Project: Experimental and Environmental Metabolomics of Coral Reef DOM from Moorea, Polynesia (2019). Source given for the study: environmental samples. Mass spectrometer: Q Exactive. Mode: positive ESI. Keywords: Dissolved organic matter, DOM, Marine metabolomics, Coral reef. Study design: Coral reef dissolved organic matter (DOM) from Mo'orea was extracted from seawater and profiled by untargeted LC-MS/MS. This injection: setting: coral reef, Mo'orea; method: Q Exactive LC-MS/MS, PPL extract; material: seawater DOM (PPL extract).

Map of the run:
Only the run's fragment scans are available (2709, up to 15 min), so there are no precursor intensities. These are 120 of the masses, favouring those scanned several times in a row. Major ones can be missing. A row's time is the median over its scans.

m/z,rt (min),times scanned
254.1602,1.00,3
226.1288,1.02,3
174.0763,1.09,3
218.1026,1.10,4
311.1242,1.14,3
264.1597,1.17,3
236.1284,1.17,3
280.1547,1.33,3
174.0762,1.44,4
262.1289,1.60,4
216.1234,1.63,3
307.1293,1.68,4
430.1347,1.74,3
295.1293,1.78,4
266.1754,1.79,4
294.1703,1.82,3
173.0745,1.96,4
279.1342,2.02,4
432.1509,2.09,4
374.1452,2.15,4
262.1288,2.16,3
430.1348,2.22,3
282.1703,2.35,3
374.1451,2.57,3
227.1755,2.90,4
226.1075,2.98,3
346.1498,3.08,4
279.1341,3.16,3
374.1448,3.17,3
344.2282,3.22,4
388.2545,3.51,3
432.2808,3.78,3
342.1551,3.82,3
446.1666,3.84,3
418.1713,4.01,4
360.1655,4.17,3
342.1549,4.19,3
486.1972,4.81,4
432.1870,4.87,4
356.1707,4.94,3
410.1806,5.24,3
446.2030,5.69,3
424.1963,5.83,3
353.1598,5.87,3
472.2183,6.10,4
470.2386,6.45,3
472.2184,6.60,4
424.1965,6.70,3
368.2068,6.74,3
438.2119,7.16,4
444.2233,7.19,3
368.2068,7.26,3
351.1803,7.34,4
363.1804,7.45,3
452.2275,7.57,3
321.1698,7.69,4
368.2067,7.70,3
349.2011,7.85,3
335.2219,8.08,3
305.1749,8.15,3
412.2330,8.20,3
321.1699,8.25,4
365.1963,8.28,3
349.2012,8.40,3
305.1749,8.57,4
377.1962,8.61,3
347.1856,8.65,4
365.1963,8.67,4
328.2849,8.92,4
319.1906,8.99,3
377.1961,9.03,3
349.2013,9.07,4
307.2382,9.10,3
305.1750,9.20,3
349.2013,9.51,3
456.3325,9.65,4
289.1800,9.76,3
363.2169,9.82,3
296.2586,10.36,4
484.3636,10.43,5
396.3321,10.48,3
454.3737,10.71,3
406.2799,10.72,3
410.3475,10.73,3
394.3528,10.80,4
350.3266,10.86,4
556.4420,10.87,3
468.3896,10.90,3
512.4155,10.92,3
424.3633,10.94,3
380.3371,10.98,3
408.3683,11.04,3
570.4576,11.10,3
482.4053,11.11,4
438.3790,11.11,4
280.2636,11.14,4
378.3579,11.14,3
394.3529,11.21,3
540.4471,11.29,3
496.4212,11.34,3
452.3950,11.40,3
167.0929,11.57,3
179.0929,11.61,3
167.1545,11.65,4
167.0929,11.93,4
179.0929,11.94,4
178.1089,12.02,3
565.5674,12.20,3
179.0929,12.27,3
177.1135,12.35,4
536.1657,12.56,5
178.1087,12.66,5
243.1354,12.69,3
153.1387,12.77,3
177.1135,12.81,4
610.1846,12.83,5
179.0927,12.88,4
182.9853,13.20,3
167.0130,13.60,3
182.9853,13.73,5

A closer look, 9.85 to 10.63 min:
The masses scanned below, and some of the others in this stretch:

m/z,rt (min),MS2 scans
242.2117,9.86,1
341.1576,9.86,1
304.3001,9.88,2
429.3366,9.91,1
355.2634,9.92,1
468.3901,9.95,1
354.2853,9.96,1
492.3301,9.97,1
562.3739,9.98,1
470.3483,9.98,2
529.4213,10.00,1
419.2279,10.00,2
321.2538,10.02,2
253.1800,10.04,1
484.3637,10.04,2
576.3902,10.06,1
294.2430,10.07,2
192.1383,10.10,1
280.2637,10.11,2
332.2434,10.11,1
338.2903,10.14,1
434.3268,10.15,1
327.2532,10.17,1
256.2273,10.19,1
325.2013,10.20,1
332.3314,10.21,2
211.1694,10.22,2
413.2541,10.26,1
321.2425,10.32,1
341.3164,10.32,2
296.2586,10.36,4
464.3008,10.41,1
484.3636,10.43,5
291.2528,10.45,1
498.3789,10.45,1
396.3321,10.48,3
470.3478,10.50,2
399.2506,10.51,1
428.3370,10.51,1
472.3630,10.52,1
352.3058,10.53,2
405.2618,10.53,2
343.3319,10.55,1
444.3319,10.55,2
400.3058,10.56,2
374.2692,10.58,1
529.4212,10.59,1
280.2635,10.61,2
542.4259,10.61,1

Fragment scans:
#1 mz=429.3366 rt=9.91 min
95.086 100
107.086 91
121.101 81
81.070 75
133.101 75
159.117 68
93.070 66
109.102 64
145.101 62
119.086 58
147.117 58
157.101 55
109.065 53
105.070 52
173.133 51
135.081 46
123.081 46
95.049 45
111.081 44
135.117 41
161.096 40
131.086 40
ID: Tentative composition C28H45O3+. The call may need more than this one scan.
Candidates for C28H44O3 [M+H]+, with the chance of each: Ergosterol peroxide, CC(C)C(C)C=CC(C)C1CCC2C1(C)CCC1C23C=CC2(CC(O)CCC12C)OO3: 16%; CC(C)CCCC(C)C1CCC2C3CC(=O)C4=CC5OCOC5CC4(C)C3CCC12C: 3%; CC(=O)OC1CCC2=C(C1)C(=O)CC1C2CCC2(C)C(C(C)CCCC(C)C)CCC12: 3%; something else: 78%
Fragment ions: 173.133 = C13H17+; 161.096 = C11H13O+; 159.117 = C12H15+; 157.101 = C12H13+; 147.117 = C11H15+; 145.101 = C11H13+; 135.117 = C10H15+; 135.081 = C9H11O+; 133.101 = C10H13+; 131.086 = C10H11+; 123.081 = C8H11O+; 121.101 = C9H13+; 119.086 = C9H11+; 111.081 = C7H11O+; 109.102 = C8H13+; 109.065 = C7H9O+; 107.086 = C8H11+; 105.070 = C8H9+; 95.086 = C7H11+; 95.049 = C6H7O+; 93.070 = C7H9+; 81.070 = C6H9+

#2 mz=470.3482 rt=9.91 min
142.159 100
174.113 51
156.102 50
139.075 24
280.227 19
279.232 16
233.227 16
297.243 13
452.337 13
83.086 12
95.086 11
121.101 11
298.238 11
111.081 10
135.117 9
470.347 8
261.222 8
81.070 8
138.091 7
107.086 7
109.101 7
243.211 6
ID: Likely formula C26H47NO6 ([M+H]+, ion C26H48NO6+).
Fragment ions: 470.347 = C26H48NO6+ (precursor); 452.337 = C26H46NO5+; 298.238 = C17H32NO3+; 297.243 = C18H33O3+; 280.227 = C17H30NO2+; 279.232 = C18H31O2+; 261.222 = C18H29O+; 243.211 = C18H27+; 233.227 = C17H29+; 174.113 = C8H16NO3+; 156.102 = C8H14NO2+; 142.159 = C9H20N+; 139.075 = C8H11O2+; 138.091 = C8H12NO+; 135.117 = C10H15+; 121.101 = C9H13+; 111.081 = C7H11O+; 109.101 = C8H13+; 107.086 = C8H11+; 95.086 = C7H11+; 83.086 = C6H11+; 81.070 = C6H9+

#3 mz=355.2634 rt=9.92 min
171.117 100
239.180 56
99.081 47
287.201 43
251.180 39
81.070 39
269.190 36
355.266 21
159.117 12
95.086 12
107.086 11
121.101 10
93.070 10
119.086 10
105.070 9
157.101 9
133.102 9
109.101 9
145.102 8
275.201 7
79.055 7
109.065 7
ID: Ion formula C24H35O2+; adduct and structure open.
Fragment ions: 355.266 = C24H35O2+ (precursor); 287.201 = C19H27O2+; 275.201 = C18H27O2+; 269.190 = C19H25O+; 251.180 = C19H23+; 239.180 = C18H23+; 171.117 = C13H15+; 159.117 = C12H15+; 157.101 = C12H13+; 145.102 = C11H13+; 133.102 = C10H13+; 121.101 = C9H13+; 119.086 = C9H11+; 109.101 = C8H13+; 109.065 = C7H9O+; 107.086 = C8H11+; 105.070 = C8H9+; 99.081 = C6H11O+; 95.086 = C7H11+; 93.070 = C7H9+; 81.070 = C6H9+; 79.055 = C6H7+

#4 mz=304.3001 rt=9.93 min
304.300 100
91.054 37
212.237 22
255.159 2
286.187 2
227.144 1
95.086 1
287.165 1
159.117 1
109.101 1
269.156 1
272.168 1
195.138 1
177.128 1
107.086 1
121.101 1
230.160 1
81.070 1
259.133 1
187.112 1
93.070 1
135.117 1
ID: Benzododecinium, CCCCCCCCCCCC[N+](C)(C)Cc1ccccc1 or a close isomer (C21H38N, [M]+). Class: Benzene and substituted derivatives.
Fragment ions: 304.300 = C21H38N+ (precursor); 212.237 = C14H30N+; 91.054 = C7H7+

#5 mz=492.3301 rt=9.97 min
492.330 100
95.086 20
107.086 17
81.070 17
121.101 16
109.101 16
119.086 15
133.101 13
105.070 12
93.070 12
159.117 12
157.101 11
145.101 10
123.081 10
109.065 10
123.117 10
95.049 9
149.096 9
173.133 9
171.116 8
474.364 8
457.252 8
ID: Appears at about the same time as scan 2, and the two masses fit one molecule, C26H47NO6, as [M+H]+ there and [M+Na]+ here. The ion is then C26H47NNaO6+.
Fragment ions: 492.330 = C26H47NNaO6+ (precursor); 173.133 = C13H17+; 171.116 = C13H15+; 159.117 = C12H15+; 157.101 = C12H13+; 149.096 = C10H13O+; 145.101 = C11H13+; 133.101 = C10H13+; 123.117 = C9H15+; 123.081 = C8H11O+; 121.101 = C9H13+; 119.086 = C9H11+; 109.101 = C8H13+; 109.065 = C7H9O+; 107.086 = C8H11+; 105.070 = C8H9+; 95.086 = C7H11+; 95.049 = C6H7O+; 93.070 = C7H9+; 81.070 = C6H9+

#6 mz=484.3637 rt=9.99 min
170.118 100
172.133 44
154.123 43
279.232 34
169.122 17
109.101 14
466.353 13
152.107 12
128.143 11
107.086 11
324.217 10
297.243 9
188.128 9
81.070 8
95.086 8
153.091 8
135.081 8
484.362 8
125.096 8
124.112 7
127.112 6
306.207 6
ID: Ion formula C27H50NO6+; adduct and structure open.
Fragment ions: 484.362 = C27H50NO6+ (precursor); 466.353 = C27H48NO5+; 324.217 = C18H30NO4+; 297.243 = C18H33O3+; 279.232 = C18H31O2+; 188.128 = C9H18NO3+; 172.133 = C9H18NO2+; 170.118 = C9H16NO2+; 169.122 = C10H17O2+; 154.123 = C9H16NO+; 153.091 = C9H13O2+; 152.107 = C9H14NO+; 135.081 = C9H11O+; 128.143 = C8H18N+; 127.112 = C8H15O+; 125.096 = C8H13O+; 124.112 = C8H14N+; 109.101 = C8H13+; 107.086 = C8H11+; 95.086 = C7H11+; 81.070 = C6H9+

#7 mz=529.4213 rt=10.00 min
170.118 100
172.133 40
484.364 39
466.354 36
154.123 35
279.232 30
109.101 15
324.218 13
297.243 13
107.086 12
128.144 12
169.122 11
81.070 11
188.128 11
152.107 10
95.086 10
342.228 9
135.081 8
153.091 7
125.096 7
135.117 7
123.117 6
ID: Precursor loses C2H7N to 484.364. Formula candidates: C29H57N2O6+, score 0.90. Assuming C29H57N2O6+: fragments: 484.364 C27H50NO6+, 466.354 C27H48NO5+, 342.228 C18H32NO5+, 297.243 C18H33O3+, 279.232 C18H31O2+, 188.128 C9H18NO3+, 172.133 C9H18NO2+, 170.118 C9H16NO2+, 169.122 C10H17O2+, 154.123 C9H16NO+, 153.091 C9H13O2+, 152.107 C9H14NO+, 135.117 C10H15+, 135.081 C9H11O+, 128.144 C8H18N+, 125.096 C8H13O+, 123.117 C9H15+, 109.101 C8H13+, 107.086 C8H11+, 95.086 C7H11+, 81.070 C6H9+. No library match.

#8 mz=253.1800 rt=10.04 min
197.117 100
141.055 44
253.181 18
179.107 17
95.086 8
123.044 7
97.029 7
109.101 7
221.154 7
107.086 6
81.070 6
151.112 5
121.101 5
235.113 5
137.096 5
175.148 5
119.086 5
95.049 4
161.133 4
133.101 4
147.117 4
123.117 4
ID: Likely formula C15H24O3 ([M+H]+, ion C15H25O3+).
Fragment ions: 253.181 = C15H25O3+ (precursor); 221.154 = C14H21O2+; 197.117 = C11H17O3+; 179.107 = C11H15O2+; 175.148 = C13H19+; 161.133 = C12H17+; 151.112 = C10H15O+; 147.117 = C11H15+; 141.055 = C7H9O3+; 137.096 = C9H13O+; 133.101 = C10H13+; 123.117 = C9H15+; 123.044 = C7H7O2+; 121.101 = C9H13+; 119.086 = C9H11+; 109.101 = C8H13+; 107.086 = C8H11+; 97.029 = C5H5O2+; 95.086 = C7H11+; 95.049 = C6H7O+; 81.070 = C6H9+

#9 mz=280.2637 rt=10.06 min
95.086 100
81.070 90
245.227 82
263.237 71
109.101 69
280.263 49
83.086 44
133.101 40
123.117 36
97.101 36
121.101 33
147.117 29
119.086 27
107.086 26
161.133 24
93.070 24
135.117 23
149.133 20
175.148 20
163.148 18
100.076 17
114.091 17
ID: Ion formula C18H34NO+; adduct and structure open. Class: Fatty Acyls.
Fragment ions: 280.263 = C18H34NO+ (precursor); 263.237 = C18H31O+; 245.227 = C18H29+; 163.148 = C12H19+; 149.133 = C11H17+; 147.117 = C11H15+; 135.117 = C10H15+; 133.101 = C10H13+; 123.117 = C9H15+; 121.101 = C9H13+; 119.086 = C9H11+; 114.091 = C6H12NO+; 109.101 = C8H13+; 107.086 = C8H11+; 100.076 = C5H10NO+; 97.101 = C7H13+; 95.086 = C7H11+; 93.070 = C7H9+; 83.086 = C6H11+; 81.070 = C6H9+

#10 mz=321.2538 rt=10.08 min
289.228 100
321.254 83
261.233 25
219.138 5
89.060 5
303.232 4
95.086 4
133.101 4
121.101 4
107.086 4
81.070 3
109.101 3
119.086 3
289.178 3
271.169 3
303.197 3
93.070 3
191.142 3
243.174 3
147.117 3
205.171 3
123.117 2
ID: Likely formula C19H32N2O2 ([M+H]+, ion C19H33N2O2+).
Fragment ions: 321.254 = C19H33N2O2+ (precursor); 289.228 = C18H29N2O+; 261.233 = C17H29N2+; 219.138 = C14H19O2+; 133.101 = C10H13+; 95.086 = C7H11+

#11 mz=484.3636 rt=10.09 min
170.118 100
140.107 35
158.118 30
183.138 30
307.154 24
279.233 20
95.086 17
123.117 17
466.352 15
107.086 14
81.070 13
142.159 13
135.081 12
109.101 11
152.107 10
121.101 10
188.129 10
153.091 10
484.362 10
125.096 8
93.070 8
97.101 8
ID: Likely formula C27H49NO6 ([M+H]+, ion C27H50NO6+).
Fragment ions: 484.362 = C27H50NO6+ (precursor); 466.352 = C27H48NO5+; 279.233 = C18H31O2+; 188.129 = C9H18NO3+; 183.138 = C11H19O2+; 170.118 = C9H16NO2+; 158.118 = C8H16NO2+; 153.091 = C9H13O2+; 152.107 = C9H14NO+; 142.159 = C9H20N+; 140.107 = C8H14NO+; 135.081 = C9H11O+; 125.096 = C8H13O+; 123.117 = C9H15+; 121.101 = C9H13+; 109.101 = C8H13+; 107.086 = C8H11+; 97.101 = C7H13+; 95.086 = C7H11+; 93.070 = C7H9+; 81.070 = C6H9+

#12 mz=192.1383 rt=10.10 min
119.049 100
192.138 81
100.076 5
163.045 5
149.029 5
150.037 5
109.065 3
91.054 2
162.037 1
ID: Ion formula C12H18NO+; adduct and structure open.
Fragment ions: 192.138 = C12H18NO+ (precursor); 119.049 = C8H7O+; 100.076 = C5H10NO+

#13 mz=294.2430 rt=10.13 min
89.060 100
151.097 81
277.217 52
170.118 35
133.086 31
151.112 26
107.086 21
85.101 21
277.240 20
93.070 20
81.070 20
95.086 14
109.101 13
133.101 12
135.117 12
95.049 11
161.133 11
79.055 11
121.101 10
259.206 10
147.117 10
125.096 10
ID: Ion formula C18H32NO2+; adduct and structure open.
Fragment ions: 277.240 = C18H31NO+•; 277.217 = C18H29O2+; 259.206 = C18H27O+; 170.118 = C9H16NO2+; 161.133 = C12H17+; 151.112 = C10H15O+; 147.117 = C11H15+; 135.117 = C10H15+; 133.101 = C10H13+; 125.096 = C8H13O+; 121.101 = C9H13+; 109.101 = C8H13+; 107.086 = C8H11+; 95.086 = C7H11+; 95.049 = C6H7O+; 93.070 = C7H9+; 85.101 = C6H13+; 81.070 = C6H9+; 79.055 = C6H7+

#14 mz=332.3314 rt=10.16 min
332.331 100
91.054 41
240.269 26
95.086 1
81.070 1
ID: Benzyl-dimethyl-tetradecylammonium, CCCCCCCCCCCCCC[N+](C)(C)Cc1ccccc1 or a close isomer (C23H42N, [M]+).
Fragment ions: 332.331 = C23H42N+ (precursor); 240.269 = C16H34N+; 91.054 = C7H7+

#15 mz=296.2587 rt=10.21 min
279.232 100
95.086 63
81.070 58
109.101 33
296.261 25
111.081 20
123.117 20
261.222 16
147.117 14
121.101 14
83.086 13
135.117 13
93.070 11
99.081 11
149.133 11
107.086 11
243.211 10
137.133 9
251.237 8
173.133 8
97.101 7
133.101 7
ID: Ion formula C18H34NO2+; adduct and structure open.
Fragment ions: 296.261 = C18H34NO2+ (precursor); 279.232 = C18H31O2+; 261.222 = C18H29O+; 251.237 = C17H31O+; 243.211 = C18H27+; 149.133 = C11H17+; 147.117 = C11H15+; 137.133 = C10H17+; 135.117 = C10H15+; 133.101 = C10H13+; 123.117 = C9H15+; 121.101 = C9H13+; 111.081 = C7H11O+; 109.101 = C8H13+; 107.086 = C8H11+; 99.081 = C6H11O+; 97.101 = C7H13+; 95.086 = C7H11+; 93.070 = C7H9+; 83.086 = C6H11+; 81.070 = C6H9+

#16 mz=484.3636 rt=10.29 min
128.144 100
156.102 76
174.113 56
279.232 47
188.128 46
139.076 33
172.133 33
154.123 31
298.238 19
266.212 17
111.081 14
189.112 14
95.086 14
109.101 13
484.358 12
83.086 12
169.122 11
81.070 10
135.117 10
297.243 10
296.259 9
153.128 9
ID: Tentative composition C27H50NO6+.
Fragment ions: 298.238 = C17H32NO3+; 297.243 = C18H33O3+; 296.259 = C18H34NO2+; 279.232 = C18H31O2+; 266.212 = C16H28NO2+; 189.112 = C9H17O4+; 188.128 = C9H18NO3+; 174.113 = C8H16NO3+; 172.133 = C9H18NO2+; 169.122 = C10H17O2+; 156.102 = C8H14NO2+; 154.123 = C9H16NO+; 153.128 = C10H17O+; 139.076 = C8H11O2+; 135.117 = C10H15+; 128.144 = C8H18N+; 111.081 = C7H11O+; 109.101 = C8H13+; 95.086 = C7H11+; 83.086 = C6H11+; 81.070 = C6H9+

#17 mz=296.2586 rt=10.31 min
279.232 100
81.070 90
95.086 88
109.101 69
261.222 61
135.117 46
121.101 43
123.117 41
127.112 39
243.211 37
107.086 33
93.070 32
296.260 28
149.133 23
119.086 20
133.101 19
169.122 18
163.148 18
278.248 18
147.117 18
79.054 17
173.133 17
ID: Ion formula C18H34NO2+; adduct and structure open.
Fragment ions: 296.260 = C18H34NO2+ (precursor); 279.232 = C18H31O2+; 278.248 = C18H32NO+; 261.222 = C18H29O+; 243.211 = C18H27+; 169.122 = C10H17O2+; 163.148 = C12H19+; 149.133 = C11H17+; 147.117 = C11H15+; 135.117 = C10H15+; 133.101 = C10H13+; 127.112 = C8H15O+; 123.117 = C9H15+; 121.101 = C9H13+; 119.086 = C9H11+; 109.101 = C8H13+; 107.086 = C8H11+; 95.086 = C7H11+; 93.070 = C7H9+; 81.070 = C6H9+; 79.054 = C6H7+

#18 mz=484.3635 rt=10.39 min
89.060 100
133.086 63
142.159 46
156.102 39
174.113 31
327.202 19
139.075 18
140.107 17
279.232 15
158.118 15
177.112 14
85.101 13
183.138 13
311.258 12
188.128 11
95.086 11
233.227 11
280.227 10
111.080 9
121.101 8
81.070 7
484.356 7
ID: Likely formula C27H49NO6 ([M+H]+, ion C27H50NO6+).
Fragment ions: 311.258 = C19H35O3+; 280.227 = C17H30NO2+; 279.232 = C18H31O2+; 233.227 = C17H29+; 188.128 = C9H18NO3+; 183.138 = C11H19O2+; 174.113 = C8H16NO3+; 158.118 = C8H16NO2+; 156.102 = C8H14NO2+; 142.159 = C9H20N+; 140.107 = C8H14NO+; 139.075 = C8H11O2+; 121.101 = C9H13+; 111.080 = C7H11O+; 95.086 = C7H11+; 85.101 = C6H13+; 81.070 = C6H9+

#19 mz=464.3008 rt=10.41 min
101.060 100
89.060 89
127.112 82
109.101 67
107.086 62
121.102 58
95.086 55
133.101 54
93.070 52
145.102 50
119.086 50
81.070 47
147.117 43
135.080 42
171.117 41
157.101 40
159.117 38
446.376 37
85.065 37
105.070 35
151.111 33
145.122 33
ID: Tentative composition C26H42NO6+.
Fragment ions: 171.117 = C13H15+; 159.117 = C12H15+; 157.101 = C12H13+; 151.111 = C10H15O+; 147.117 = C11H15+; 145.122 = C8H17O2+; 145.102 = C11H13+; 135.080 = C9H11O+; 133.101 = C10H13+; 127.112 = C8H15O+; 121.102 = C9H13+; 119.086 = C9H11+; 109.101 = C8H13+; 107.086 = C8H11+; 105.070 = C8H9+; 101.060 = C5H9O2+; 95.086 = C7H11+; 93.070 = C7H9+; 85.065 = C5H9O+; 81.070 = C6H9+

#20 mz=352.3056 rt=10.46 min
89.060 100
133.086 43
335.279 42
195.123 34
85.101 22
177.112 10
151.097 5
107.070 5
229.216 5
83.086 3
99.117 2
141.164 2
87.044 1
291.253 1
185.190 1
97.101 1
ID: Likely formula C18H38O5 ([M+NH4]+, ion C18H42NO5+). Class: Organooxygen compounds.
Candidates for C18H38O5 [M+NH4]+, with the chance of each: 2-[2-[2-(2-decoxyethoxy)ethoxy]ethoxy]ethanol, CCCCCCCCCCOCCOCCOCCOCCO: 37%; 2-[2-[2-[2-(8-methylnonoxy)ethoxy]ethoxy]ethoxy]ethanol, CC(C)CCCCCCCOCCOCCOCCOCCO: 5%; something else: 58%
Fragment ions: 335.279 = C18H39O5+; 195.123 = C8H19O5+; 151.097 = C6H15O4+; 107.070 = C4H11O3+; 85.101 = C6H13+

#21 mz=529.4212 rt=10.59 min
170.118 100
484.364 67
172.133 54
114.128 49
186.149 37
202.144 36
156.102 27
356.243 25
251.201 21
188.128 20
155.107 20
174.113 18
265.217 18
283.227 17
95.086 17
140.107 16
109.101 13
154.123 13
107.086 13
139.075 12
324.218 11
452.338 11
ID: Tentative composition C29H57N2O6+.
Fragment ions: 484.364 = C27H50NO6+; 452.338 = C26H46NO5+; 356.243 = C19H34NO5+; 283.227 = C17H31O3+; 265.217 = C17H29O2+; 251.201 = C16H27O2+; 202.144 = C10H20NO3+; 188.128 = C9H18NO3+; 186.149 = C10H20NO2+; 174.113 = C8H16NO3+; 172.133 = C9H18NO2+; 170.118 = C9H16NO2+; 156.102 = C8H14NO2+; 155.107 = C9H15O2+; 154.123 = C9H16NO+; 140.107 = C8H14NO+; 139.075 = C8H11O2+; 114.128 = C7H16N+; 109.101 = C8H13+; 107.086 = C8H11+; 95.086 = C7H11+

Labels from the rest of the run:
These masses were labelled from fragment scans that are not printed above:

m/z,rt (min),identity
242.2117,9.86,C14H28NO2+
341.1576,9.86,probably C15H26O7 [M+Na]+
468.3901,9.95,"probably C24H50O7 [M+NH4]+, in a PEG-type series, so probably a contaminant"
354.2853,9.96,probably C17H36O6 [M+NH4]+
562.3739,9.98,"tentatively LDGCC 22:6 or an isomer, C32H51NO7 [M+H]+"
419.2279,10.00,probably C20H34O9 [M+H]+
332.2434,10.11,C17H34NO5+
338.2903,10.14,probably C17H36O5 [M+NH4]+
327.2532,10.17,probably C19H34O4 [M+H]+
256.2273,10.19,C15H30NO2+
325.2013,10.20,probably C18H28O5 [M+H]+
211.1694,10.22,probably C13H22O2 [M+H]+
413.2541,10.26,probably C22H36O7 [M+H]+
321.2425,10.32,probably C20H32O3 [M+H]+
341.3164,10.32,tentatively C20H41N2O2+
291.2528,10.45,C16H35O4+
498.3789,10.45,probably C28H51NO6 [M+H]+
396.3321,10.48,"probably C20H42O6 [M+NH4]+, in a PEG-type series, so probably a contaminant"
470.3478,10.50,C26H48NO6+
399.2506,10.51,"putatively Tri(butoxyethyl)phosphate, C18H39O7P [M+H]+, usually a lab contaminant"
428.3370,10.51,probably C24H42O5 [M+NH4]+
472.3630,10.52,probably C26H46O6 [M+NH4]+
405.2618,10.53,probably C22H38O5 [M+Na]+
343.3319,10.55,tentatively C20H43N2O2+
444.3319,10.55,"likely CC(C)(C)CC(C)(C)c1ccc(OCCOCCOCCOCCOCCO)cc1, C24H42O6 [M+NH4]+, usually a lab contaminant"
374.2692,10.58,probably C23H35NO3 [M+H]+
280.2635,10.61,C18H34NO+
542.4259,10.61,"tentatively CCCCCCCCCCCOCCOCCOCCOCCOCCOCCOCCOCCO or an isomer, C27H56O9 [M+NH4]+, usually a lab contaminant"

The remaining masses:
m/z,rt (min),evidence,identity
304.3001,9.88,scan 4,"Benzododecinium or an isomer, C21H38N [M]+, usually a lab contaminant"
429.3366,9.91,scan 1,tentatively C28H45O3+
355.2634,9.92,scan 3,C24H35O2+
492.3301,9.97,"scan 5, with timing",probably [M+Na]+ of the molecule that gives 470.3483 (C26H47NO6)
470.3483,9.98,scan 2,probably C26H47NO6 [M+H]+
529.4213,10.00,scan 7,unknown
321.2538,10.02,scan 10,probably C19H32N2O2 [M+H]+
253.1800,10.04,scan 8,probably C15H24O3 [M+H]+
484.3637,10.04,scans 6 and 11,probably C27H49NO6 [M+H]+
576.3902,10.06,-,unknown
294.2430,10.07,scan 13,C18H32NO2+
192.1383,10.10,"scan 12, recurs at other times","C12H18NO+ (perhaps background, or a peak's tail)"
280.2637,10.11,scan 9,C18H34NO+
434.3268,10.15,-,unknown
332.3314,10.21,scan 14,"Benzyl-dimethyl-tetradecylammonium or an isomer, C23H42N [M]+, usually a lab contaminant"
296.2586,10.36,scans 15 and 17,C18H34NO2+
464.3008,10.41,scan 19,tentatively C26H42NO6+
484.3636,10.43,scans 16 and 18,probably C27H49NO6 [M+H]+
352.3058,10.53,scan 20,"probably C18H38O5 [M+NH4]+, in a PEG-type series, so probably a contaminant"
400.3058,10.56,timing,probably [M+NH4]+ of the molecule that gives 405.2618 (C22H38O5)
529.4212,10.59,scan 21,tentatively C29H57N2O6+

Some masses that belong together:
- At 9.98 min, 2 masses probably come from one molecule, C26H47NO6: 470.3483 [M+H]+ and 492.3301 [M+Na]+.
- At 10.53 min, 2 masses probably come from one molecule, C22H38O5: 405.2618 [M+Na]+ and 400.3058 [M+NH4]+.